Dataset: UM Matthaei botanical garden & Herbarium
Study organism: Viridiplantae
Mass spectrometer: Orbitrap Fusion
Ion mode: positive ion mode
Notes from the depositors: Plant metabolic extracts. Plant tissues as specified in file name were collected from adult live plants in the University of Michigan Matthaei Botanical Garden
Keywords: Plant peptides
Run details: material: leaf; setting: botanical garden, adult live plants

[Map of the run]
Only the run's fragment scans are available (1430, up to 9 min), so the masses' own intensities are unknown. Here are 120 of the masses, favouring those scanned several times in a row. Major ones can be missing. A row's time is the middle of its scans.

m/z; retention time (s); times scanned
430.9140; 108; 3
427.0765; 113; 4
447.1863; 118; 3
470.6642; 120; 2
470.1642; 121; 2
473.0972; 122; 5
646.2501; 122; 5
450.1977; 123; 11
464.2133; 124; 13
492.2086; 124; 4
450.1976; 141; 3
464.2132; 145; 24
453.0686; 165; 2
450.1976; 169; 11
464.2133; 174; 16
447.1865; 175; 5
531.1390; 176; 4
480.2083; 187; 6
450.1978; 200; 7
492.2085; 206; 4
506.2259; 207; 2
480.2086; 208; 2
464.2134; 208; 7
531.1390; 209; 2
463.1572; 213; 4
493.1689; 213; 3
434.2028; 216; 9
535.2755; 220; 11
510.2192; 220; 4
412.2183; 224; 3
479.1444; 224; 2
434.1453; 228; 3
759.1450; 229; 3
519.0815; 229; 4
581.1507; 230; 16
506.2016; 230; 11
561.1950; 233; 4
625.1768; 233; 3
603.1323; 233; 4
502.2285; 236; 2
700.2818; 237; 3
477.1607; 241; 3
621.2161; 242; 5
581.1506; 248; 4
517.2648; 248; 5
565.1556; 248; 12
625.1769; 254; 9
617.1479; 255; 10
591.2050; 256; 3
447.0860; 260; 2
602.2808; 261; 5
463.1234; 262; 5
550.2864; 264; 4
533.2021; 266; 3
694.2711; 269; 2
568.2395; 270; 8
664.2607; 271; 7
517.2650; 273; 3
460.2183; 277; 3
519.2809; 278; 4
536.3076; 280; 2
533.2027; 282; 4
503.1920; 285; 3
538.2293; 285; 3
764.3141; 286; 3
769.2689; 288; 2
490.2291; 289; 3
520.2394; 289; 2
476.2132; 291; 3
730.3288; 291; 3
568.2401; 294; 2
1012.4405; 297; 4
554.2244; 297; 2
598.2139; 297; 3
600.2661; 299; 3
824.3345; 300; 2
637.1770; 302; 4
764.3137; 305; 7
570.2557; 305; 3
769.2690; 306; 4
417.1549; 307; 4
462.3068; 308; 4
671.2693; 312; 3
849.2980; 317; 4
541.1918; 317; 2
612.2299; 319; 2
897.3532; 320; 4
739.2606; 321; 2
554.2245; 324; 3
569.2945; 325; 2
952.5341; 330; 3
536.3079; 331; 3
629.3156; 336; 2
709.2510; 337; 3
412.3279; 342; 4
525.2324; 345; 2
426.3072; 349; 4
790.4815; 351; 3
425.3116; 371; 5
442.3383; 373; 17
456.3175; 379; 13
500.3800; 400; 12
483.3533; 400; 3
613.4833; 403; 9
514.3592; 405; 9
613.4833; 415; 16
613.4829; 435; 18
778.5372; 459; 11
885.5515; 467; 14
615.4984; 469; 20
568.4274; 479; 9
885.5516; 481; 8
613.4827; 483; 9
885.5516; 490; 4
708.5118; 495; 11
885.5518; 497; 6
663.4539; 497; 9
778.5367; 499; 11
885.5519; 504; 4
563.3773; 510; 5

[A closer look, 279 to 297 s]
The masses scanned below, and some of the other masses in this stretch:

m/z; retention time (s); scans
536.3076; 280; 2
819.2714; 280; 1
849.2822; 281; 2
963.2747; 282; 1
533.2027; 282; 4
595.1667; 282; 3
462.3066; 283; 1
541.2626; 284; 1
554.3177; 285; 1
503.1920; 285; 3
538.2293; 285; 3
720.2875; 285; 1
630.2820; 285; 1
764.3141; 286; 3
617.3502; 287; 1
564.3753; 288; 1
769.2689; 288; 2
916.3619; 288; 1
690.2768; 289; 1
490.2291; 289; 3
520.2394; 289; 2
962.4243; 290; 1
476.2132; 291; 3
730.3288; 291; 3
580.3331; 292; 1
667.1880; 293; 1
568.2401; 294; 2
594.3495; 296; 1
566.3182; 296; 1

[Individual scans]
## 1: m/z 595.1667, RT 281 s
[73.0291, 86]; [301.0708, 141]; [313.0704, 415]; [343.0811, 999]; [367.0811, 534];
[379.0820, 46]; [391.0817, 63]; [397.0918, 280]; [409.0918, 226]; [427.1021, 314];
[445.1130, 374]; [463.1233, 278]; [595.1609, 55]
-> Composition C27H31O15+; not identified further.
Fragment ions:
- 73.0291 C3H5O2+
- 301.0708 C16H13O6+
- 313.0704 C17H13O6+
- 343.0811 C18H15O7+
- 367.0811 C20H15O7+
- 397.0918 C21H17O8+ (C6H14O7 lost)
- 427.1021 C22H19O9+ (C5H12O6 lost)
- 445.1130 C22H21O10+ (C5H10O5 lost)
- 463.1233 C22H23O11+ (C5H8O4 lost)
- 595.1609 precursor

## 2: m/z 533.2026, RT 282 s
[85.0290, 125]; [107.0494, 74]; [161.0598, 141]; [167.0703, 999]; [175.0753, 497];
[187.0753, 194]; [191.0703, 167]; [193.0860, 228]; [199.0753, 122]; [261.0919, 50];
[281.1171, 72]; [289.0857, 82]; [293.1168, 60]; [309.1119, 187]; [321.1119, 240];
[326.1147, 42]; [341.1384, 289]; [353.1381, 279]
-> [M+H-H2O]+ of C27H34O12; a weak lead is COc1cc(C2Oc3c(OC)cc(C=CCO)cc3C2COC2OC(CO)C(O)C(O)C2O)cc(OC)c1O or something close to it.
Fragment ions:
- 85.0290 C4H5O2+
- 107.0494 C7H7O+
- 161.0598 C10H9O2+
- 167.0703 C9H11O3+
- 175.0753 C11H11O2+
- 187.0753 C12H11O2+
- 191.0703 C11H11O3+
- 193.0860 C11H13O3+
- 199.0753 C13H11O2+
- 261.0919 C18H13O2+
- 281.1171 C18H17O3+
- 289.0857 C19H13O3+
- 293.1168 C19H17O3+
- 309.1119 C19H17O4+
- 321.1119 C20H17O4+
- 341.1384 C20H21O5+ (C7H12O6 lost)
- 353.1381 C21H21O5+ (C6H12O6 lost)

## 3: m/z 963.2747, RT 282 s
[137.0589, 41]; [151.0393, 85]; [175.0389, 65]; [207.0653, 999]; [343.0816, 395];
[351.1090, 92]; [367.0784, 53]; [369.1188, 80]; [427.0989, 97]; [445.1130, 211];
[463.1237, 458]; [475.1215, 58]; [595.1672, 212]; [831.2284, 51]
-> Tentative composition C44H51O24+. A better scan would help confirm this.
Ranked candidates for C44H50O24 [M+H]+:
- COc1cc(C=CC(=O)OCC2OC(OC3C(Oc4c(-c5ccc(O)cc5)oc5cc(OC6OC(CO)C(O)C(O)C6O)cc(OC)c5c4=O)OC(CO)C(O)C3O)C(O)C(O)C2O)ccc1O (in silico), p=0.07
- COc1ccc(-c2oc3cc(OC4OC(CO)C(O)C(O)C4O)cc(O)c3c(=O)c2OC2OC(CO)C(O)C(O)C2OC2OC(COC(=O)C=Cc3ccc(O)c(OC)c3)C(O)C(O)C2O)cc1 (in silico), p=0.03
- something else, p=0.90
Fragment ions:
- 137.0589 C8H9O2+
- 151.0393 C8H7O3+
- 175.0389 C10H7O3+
- 207.0653 C11H11O4+
- 343.0816 C18H15O7+
- 369.1188 C17H21O9+
- 445.1130 C22H21O10+
- 463.1237 C22H23O11+
- 595.1672 C27H31O15+

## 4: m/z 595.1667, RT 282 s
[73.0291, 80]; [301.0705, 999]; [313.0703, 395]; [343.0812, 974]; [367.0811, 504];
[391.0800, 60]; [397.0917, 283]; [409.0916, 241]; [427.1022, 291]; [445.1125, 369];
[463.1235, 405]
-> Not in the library, but it fragments like Polygalaxanthone III (COc1cc2c(=O)c3c(O)c(C4OC(COC5OCC(O)(CO)C5O)C(O)C(O)C4O)c(O)cc3oc2cc1O) offset by +26.0157 = +C2H2. Likely C27H30O15, observed as [M+H]+. Most simply C2H2 more (two carbons and a double bond), position undetermined. The link is tentative.
Fragment ions:
- 301.0705 C16H13O6+
- 313.0703 C17H13O6+
- 343.0812 C18H15O7+
- 367.0811 C20H15O7+
- 397.0917 C21H17O8+ (C6H14O7 lost)
- 427.1022 C22H19O9+ (C5H12O6 lost)
- 445.1125 C22H21O10+ (C5H10O5 lost)
- 463.1235 C22H23O11+ (C5H8O4 lost)

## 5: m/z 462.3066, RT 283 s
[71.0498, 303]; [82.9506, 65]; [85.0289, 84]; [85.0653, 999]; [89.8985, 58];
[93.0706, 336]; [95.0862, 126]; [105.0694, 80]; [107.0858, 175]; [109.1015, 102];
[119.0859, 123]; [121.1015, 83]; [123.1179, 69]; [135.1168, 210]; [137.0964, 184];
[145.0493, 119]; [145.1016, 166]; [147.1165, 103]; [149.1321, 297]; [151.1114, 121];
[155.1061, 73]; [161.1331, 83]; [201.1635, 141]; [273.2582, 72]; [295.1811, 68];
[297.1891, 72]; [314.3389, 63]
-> C23H44NO8+; most likely C23H40O8 as [M+NH4]+. No structure assigned.
Fragment ions:
- 71.0498 C4H7O+
- 85.0289 C4H5O2+
- 85.0653 C5H9O+
- 93.0706 C7H9+
- 95.0862 C7H11+
- 105.0694 C8H9+
- 107.0858 C8H11+
- 109.1015 C8H13+
- 119.0859 C9H11+
- 121.1015 C9H13+
- 135.1168 C10H15+
- 137.0964 C9H13O+
- 145.0493 C6H9O4+
- 145.1016 C11H13+
- 147.1165 C11H15+
- 149.1321 C11H17+
- 151.1114 C10H15O+
- 155.1061 C9H15O2+
- 161.1331 C12H17+
- 201.1635 C15H21+
- 273.2582 C20H33+

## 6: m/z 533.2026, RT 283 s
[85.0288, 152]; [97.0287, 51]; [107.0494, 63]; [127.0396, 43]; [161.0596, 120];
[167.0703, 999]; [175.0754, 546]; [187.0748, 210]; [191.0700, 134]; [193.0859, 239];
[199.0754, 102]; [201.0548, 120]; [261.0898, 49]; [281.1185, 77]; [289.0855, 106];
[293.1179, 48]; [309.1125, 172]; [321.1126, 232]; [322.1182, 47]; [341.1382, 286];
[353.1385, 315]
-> [M+H-H2O]+ of C27H34O12; a weak lead is COc1cc(C2Oc3c(OC)cc(C=CCO)cc3C2COC2OC(CO)C(O)C(O)C2O)cc(OC)c1O or something close to it.
Fragment ions:
- 85.0288 C4H5O2+
- 97.0287 C5H5O2+
- 107.0494 C7H7O+
- 127.0396 C6H7O3+
- 161.0596 C10H9O2+
- 167.0703 C9H11O3+
- 175.0754 C11H11O2+
- 187.0748 C12H11O2+
- 191.0700 C11H11O3+
- 193.0859 C11H13O3+
- 199.0754 C13H11O2+
- 201.0548 C12H9O3+
- 289.0855 C19H13O3+
- 293.1179 C19H17O3+
- 309.1125 C19H17O4+
- 321.1126 C20H17O4+
- 341.1382 C20H21O5+ (C7H12O6 lost)
- 353.1385 C21H21O5+ (C6H12O6 lost)

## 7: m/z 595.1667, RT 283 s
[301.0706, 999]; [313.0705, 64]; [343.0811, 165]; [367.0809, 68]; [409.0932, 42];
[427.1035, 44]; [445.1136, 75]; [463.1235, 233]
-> Composition C27H31O15+; not identified further.
Fragment ions:
- 301.0706 C16H13O6+
- 313.0705 C17H13O6+
- 343.0811 C18H15O7+
- 367.0809 C20H15O7+
- 427.1035 C22H19O9+ (C5H12O6 lost)
- 445.1136 C22H21O10+ (C5H10O5 lost)
- 463.1235 C22H23O11+ (C5H8O4 lost)

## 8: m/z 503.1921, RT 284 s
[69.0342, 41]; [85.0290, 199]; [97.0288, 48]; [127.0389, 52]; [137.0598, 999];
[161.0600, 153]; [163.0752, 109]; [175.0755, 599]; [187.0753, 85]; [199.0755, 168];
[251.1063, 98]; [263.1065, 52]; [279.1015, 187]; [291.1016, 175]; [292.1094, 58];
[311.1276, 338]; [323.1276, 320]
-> Composition C26H31O10+; not identified further.
Fragment ions:
- 69.0342 C4H5O+
- 85.0290 C4H5O2+
- 97.0288 C5H5O2+
- 127.0389 C6H7O3+
- 137.0598 C8H9O2+
- 161.0600 C10H9O2+
- 163.0752 C10H11O2+
- 175.0755 C11H11O2+
- 187.0753 C12H11O2+
- 199.0755 C13H11O2+
- 251.1063 C17H15O2+
- 263.1065 C18H15O2+
- 279.1015 C18H15O3+
- 291.1016 C19H15O3+
- 311.1276 C19H19O4+ (C7H12O6 lost)
- 323.1276 C20H19O4+ (C6H12O6 lost)

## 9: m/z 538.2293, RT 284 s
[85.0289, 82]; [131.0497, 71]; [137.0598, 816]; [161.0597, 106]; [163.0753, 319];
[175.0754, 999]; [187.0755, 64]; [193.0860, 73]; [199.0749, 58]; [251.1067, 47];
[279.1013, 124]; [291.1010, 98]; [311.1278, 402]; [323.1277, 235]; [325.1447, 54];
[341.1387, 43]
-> [M+NH4]+ of C26H32O11; a weak lead is COc1cc(C2Oc3c(OC)cc(C=CCO)cc3C2COC2OC(CO)C(O)C(O)C2O)ccc1O or something close to it.
Fragment ions:
- 85.0289 C4H5O2+
- 131.0497 C9H7O+
- 137.0598 C8H9O2+
- 161.0597 C10H9O2+
- 163.0753 C10H11O2+
- 175.0754 C11H11O2+
- 187.0755 C12H11O2+
- 193.0860 C11H13O3+
- 199.0749 C13H11O2+
- 251.1067 C17H15O2+
- 279.1013 C18H15O3+
- 291.1010 C19H15O3+
- 311.1278 C19H19O4+
- 341.1387 C20H21O5+ (C6H15NO6 lost)

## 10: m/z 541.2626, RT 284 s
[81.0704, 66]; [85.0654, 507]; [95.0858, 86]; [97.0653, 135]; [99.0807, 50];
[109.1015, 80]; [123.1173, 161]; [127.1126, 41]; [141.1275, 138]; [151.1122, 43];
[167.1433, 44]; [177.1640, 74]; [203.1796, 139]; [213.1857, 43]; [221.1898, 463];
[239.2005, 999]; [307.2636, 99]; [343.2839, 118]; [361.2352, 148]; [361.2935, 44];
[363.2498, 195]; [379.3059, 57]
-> Small ions: 141.1275 C9H17O+, 123.1173 C9H15+, 109.1015 C8H13+, 97.0653 C6H9O+, 95.0858 C7H11+, 81.0704 C6H9+. Formula: undetermined. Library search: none.

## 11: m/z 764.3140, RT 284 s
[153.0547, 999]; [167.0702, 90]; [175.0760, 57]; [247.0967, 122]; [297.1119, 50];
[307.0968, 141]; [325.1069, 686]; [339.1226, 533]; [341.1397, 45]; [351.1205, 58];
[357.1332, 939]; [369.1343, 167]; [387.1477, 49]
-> [M+NH4]+ of C37H46O16; a weak lead is COc1cc(C(O)C(CO)Oc2c(OC)cc(C3Oc4c(OC)cc(C=CCO)cc4C3COC3OC(CO)C(O)C(O)C3O)cc2OC)ccc1O or something close to it.
Ranked candidates for C37H46O16 [M+NH4]+:
- COc1cc(C(O)C(CO)Oc2c(OC)cc(C3Oc4c(OC)cc(C=CCO)cc4C3COC3OC(CO)C(O)C(O)C3O)cc2OC)ccc1O, p=0.13
- COc1cc(C(O)C(CO)Oc2c(OC)cc(C3Oc4c(OC)cc(C=CCO)cc4C3CO)cc2OC)ccc1OC1OC(CO)C(O)C(O)C1O (in silico), p=0.03
- something else, p=0.84
Fragment ions:
- 153.0547 C8H9O3+
- 167.0702 C9H11O3+
- 175.0760 C11H11O2+
- 247.0967 C14H15O4+
- 297.1119 C18H17O4+
- 307.0968 C19H15O4+
- 325.1069 C19H17O5+
- 339.1226 C20H19O5+
- 357.1332 C20H21O6+
- 369.1343 C21H21O6+

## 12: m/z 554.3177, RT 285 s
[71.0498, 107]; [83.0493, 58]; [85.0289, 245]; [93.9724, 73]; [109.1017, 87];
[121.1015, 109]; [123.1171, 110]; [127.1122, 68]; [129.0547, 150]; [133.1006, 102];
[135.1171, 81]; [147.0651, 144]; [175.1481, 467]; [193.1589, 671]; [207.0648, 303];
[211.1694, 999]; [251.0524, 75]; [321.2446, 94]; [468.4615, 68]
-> C25H48NO12+; most likely C25H44O12 as [M+NH4]+. No structure assigned.
Fragment ions:
- 71.0498 C4H7O+
- 83.0493 C5H7O+
- 85.0289 C4H5O2+
- 109.1017 C8H13+
- 121.1015 C9H13+
- 123.1171 C9H15+
- 127.1122 C8H15O+
- 129.0547 C6H9O3+
- 133.1006 C10H13+
- 135.1171 C10H15+
- 147.0651 C6H11O4+
- 175.1481 C13H19+
- 193.1589 C13H21O+
- 207.0648 C11H11O4+
- 211.1694 C13H23O2+

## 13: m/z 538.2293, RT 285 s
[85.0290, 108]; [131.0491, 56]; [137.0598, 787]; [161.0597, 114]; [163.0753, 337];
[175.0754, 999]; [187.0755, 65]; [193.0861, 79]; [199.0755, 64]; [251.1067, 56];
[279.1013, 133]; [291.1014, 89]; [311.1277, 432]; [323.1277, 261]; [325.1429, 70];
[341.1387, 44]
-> [M+NH4]+ of C26H32O11; a weak lead is COc1cc(C2Oc3c(OC)cc(C=CCO)cc3C2COC2OC(CO)C(O)C(O)C2O)ccc1O or something close to it.
Fragment ions:
- 85.0290 C4H5O2+
- 131.0491 C9H7O+
- 137.0598 C8H9O2+
- 161.0597 C10H9O2+
- 163.0753 C10H11O2+
- 175.0754 C11H11O2+
- 187.0755 C12H11O2+
- 193.0861 C11H13O3+
- 199.0755 C13H11O2+
- 251.1067 C17H15O2+
- 279.1013 C18H15O3+
- 291.1014 C19H15O3+
- 311.1277 C19H19O4+
- 325.1429 C20H21O4+
- 341.1387 C20H21O5+ (C6H15NO6 lost)

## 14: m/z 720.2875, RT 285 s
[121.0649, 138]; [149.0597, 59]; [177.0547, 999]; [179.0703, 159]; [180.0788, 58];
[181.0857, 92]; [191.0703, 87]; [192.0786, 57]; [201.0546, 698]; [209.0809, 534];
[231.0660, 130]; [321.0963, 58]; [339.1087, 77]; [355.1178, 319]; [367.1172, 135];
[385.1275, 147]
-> C35H46NO15+; most likely C35H42O15 as [M+NH4]+. No structure assigned.
Fragment ions:
- 121.0649 C8H9O+
- 149.0597 C9H9O2+
- 177.0547 C10H9O3+
- 179.0703 C10H11O3+
- 181.0857 C10H13O3+
- 191.0703 C11H11O3+
- 201.0546 C12H9O3+
- 209.0809 C11H13O4+
- 231.0660 C13H11O4+
- 321.0963 C16H17O7+
- 339.1087 C16H19O8+
- 355.1178 C20H19O6+
- 367.1172 C21H19O6+
- 385.1275 C21H21O7+

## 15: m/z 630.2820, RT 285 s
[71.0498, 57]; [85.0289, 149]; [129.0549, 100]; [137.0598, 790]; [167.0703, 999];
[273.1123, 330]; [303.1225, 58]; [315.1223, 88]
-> Small ions: 167.0703 C9H11O3+, 137.0598 C8H9O2+, 129.0549 C6H9O3+, 85.0289 C4H5O2+. Candidate ion formulas, none certain: C35H40N3O8+, score 0.22. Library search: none.

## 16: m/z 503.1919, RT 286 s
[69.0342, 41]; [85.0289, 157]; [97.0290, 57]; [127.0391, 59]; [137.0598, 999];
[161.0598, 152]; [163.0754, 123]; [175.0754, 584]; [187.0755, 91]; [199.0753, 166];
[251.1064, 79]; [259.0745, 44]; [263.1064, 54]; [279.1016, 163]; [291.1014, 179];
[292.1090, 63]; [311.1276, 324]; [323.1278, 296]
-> Comes out with scan 9, and together they fit one molecule, C26H32O11, as [M+NH4]+ there and [M+H-H2O]+ here. The ion is then C26H31O10+.
Fragment ions:
- 69.0342 C4H5O+
- 85.0289 C4H5O2+
- 97.0290 C5H5O2+
- 127.0391 C6H7O3+
- 137.0598 C8H9O2+
- 161.0598 C10H9O2+
- 163.0754 C10H11O2+
- 175.0754 C11H11O2+
- 187.0755 C12H11O2+
- 199.0753 C13H11O2+
- 251.1064 C17H15O2+
- 259.0745 C18H11O2+
- 263.1064 C18H15O2+
- 279.1016 C18H15O3+
- 291.1014 C19H15O3+
- 311.1276 C19H19O4+ (C7H12O6 lost)
- 323.1278 C20H19O4+ (C6H12O6 lost)

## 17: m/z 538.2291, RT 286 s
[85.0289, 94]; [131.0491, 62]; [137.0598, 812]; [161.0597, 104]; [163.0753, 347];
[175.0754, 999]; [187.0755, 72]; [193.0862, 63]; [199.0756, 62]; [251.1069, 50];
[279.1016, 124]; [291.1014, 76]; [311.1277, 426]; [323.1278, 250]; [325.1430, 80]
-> [M+NH4]+ of C26H32O11; a weak lead is COc1cc(C2Oc3c(OC)cc(C=CCO)cc3C2COC2OC(CO)C(O)C(O)C2O)ccc1O or something close to it.
Fragment ions:
- 85.0289 C4H5O2+
- 131.0491 C9H7O+
- 137.0598 C8H9O2+
- 161.0597 C10H9O2+
- 163.0753 C10H11O2+
- 175.0754 C11H11O2+
- 187.0755 C12H11O2+
- 193.0862 C11H13O3+
- 199.0756 C13H11O2+
- 251.1069 C17H15O2+
- 279.1016 C18H15O3+
- 291.1014 C19H15O3+
- 311.1277 C19H19O4+
- 325.1430 C20H21O4+

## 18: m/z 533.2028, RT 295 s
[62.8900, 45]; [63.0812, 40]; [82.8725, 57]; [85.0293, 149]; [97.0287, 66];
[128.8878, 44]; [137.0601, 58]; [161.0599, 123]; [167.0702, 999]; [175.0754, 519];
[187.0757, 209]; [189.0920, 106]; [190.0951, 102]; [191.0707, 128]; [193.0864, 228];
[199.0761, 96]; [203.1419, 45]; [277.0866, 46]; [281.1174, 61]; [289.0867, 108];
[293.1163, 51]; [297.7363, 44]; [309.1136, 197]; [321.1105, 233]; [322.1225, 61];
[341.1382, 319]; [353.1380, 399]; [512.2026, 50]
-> [M+H-H2O]+ of C27H34O12; a weak lead is COc1cc(C2Oc3c(OC)cc(C=CCO)cc3C2COC2OC(CO)C(O)C(O)C2O)cc(OC)c1O or something close to it.
Fragment ions:
- 85.0293 C4H5O2+
- 97.0287 C5H5O2+
- 137.0601 C8H9O2+
- 161.0599 C10H9O2+
- 167.0702 C9H11O3+
- 175.0754 C11H11O2+
- 187.0757 C12H11O2+
- 189.0920 C12H13O2+
- 191.0707 C11H11O3+
- 193.0864 C11H13O3+
- 199.0761 C13H11O2+
- 277.0866 C18H13O3+
- 281.1174 C18H17O3+
- 289.0867 C19H13O3+
- 341.1382 C20H21O5+ (C7H12O6 lost)
- 353.1380 C21H21O5+ (C6H12O6 lost)

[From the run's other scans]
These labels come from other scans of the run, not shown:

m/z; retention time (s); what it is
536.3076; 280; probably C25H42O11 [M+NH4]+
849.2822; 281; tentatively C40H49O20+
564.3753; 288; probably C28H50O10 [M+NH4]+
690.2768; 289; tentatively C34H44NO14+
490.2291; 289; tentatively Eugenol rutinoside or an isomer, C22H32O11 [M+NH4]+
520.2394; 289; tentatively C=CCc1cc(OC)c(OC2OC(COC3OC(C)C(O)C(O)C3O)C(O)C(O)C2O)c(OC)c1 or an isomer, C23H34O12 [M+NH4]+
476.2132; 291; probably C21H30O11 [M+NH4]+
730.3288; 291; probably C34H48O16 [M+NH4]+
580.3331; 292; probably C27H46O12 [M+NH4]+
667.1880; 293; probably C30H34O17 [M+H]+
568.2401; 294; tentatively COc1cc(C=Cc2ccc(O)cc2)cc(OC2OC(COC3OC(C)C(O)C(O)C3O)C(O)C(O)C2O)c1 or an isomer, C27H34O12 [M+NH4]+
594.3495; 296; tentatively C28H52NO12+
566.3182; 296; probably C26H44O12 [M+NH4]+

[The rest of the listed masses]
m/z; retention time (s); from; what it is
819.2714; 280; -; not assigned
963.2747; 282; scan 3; tentatively C44H51O24+
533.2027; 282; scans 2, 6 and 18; tentatively COc1cc(C2Oc3c(OC)cc(C=CCO)cc3C2COC2OC(CO)C(O)C(O)C2O)cc(OC)c1O or an isomer, C27H34O12 [M+H-H2O]+
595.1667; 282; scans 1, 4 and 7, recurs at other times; probably C27H30O15 [M+H]+ (perhaps background, or a peak's tail)
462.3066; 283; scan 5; probably C23H40O8 [M+NH4]+
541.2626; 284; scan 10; not assigned
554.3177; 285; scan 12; probably C25H44O12 [M+NH4]+
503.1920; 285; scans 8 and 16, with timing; probably [M+H-H2O]+ of the molecule that gives 538.2293 (C26H32O11)
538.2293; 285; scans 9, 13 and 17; tentatively COc1cc(C2Oc3c(OC)cc(C=CCO)cc3C2COC2OC(CO)C(O)C(O)C2O)ccc1O or an isomer, C26H32O11 [M+NH4]+
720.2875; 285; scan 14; probably C35H42O15 [M+NH4]+
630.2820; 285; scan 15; not assigned
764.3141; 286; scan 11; tentatively COc1cc(C(O)C(CO)Oc2c(OC)cc(C3Oc4c(OC)cc(C=CCO)cc4C3COC3OC(CO)C(O)C(O)C3O)cc2OC)ccc1O or an isomer, C37H46O16 [M+NH4]+
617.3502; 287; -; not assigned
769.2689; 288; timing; probably [M+Na]+ of the molecule that gives 764.3141 (C37H46O16)
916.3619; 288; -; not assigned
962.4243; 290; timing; probably [2M+NH4]+ of the molecule that gives 490.2291 (tentatively Eugenol rutinoside or an isomer)

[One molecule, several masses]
- At 285 s, 2 masses probably come from one molecule, tentatively COc1cc(C2Oc3c(OC)cc(C=CCO)cc3C2COC2OC(CO)C(O)C(O)C2O)ccc1O or an isomer (C26H32O11): 538.2293 [M+NH4]+ and 503.1920 [M+H-H2O]+.
- At 286 s, 2 masses probably come from one molecule, tentatively COc1cc(C(O)C(CO)Oc2c(OC)cc(C3Oc4c(OC)cc(C=CCO)cc4C3COC3OC(CO)C(O)C(O)C3O)cc2OC)ccc1O or an isomer (C37H46O16): 764.3141 [M+NH4]+ and 769.2689 [M+Na]+.
- At 289 s, 2 masses probably come from one molecule, tentatively Eugenol rutinoside or an isomer (C22H32O11): 490.2291 [M+NH4]+ and 962.4243 [2M+NH4]+.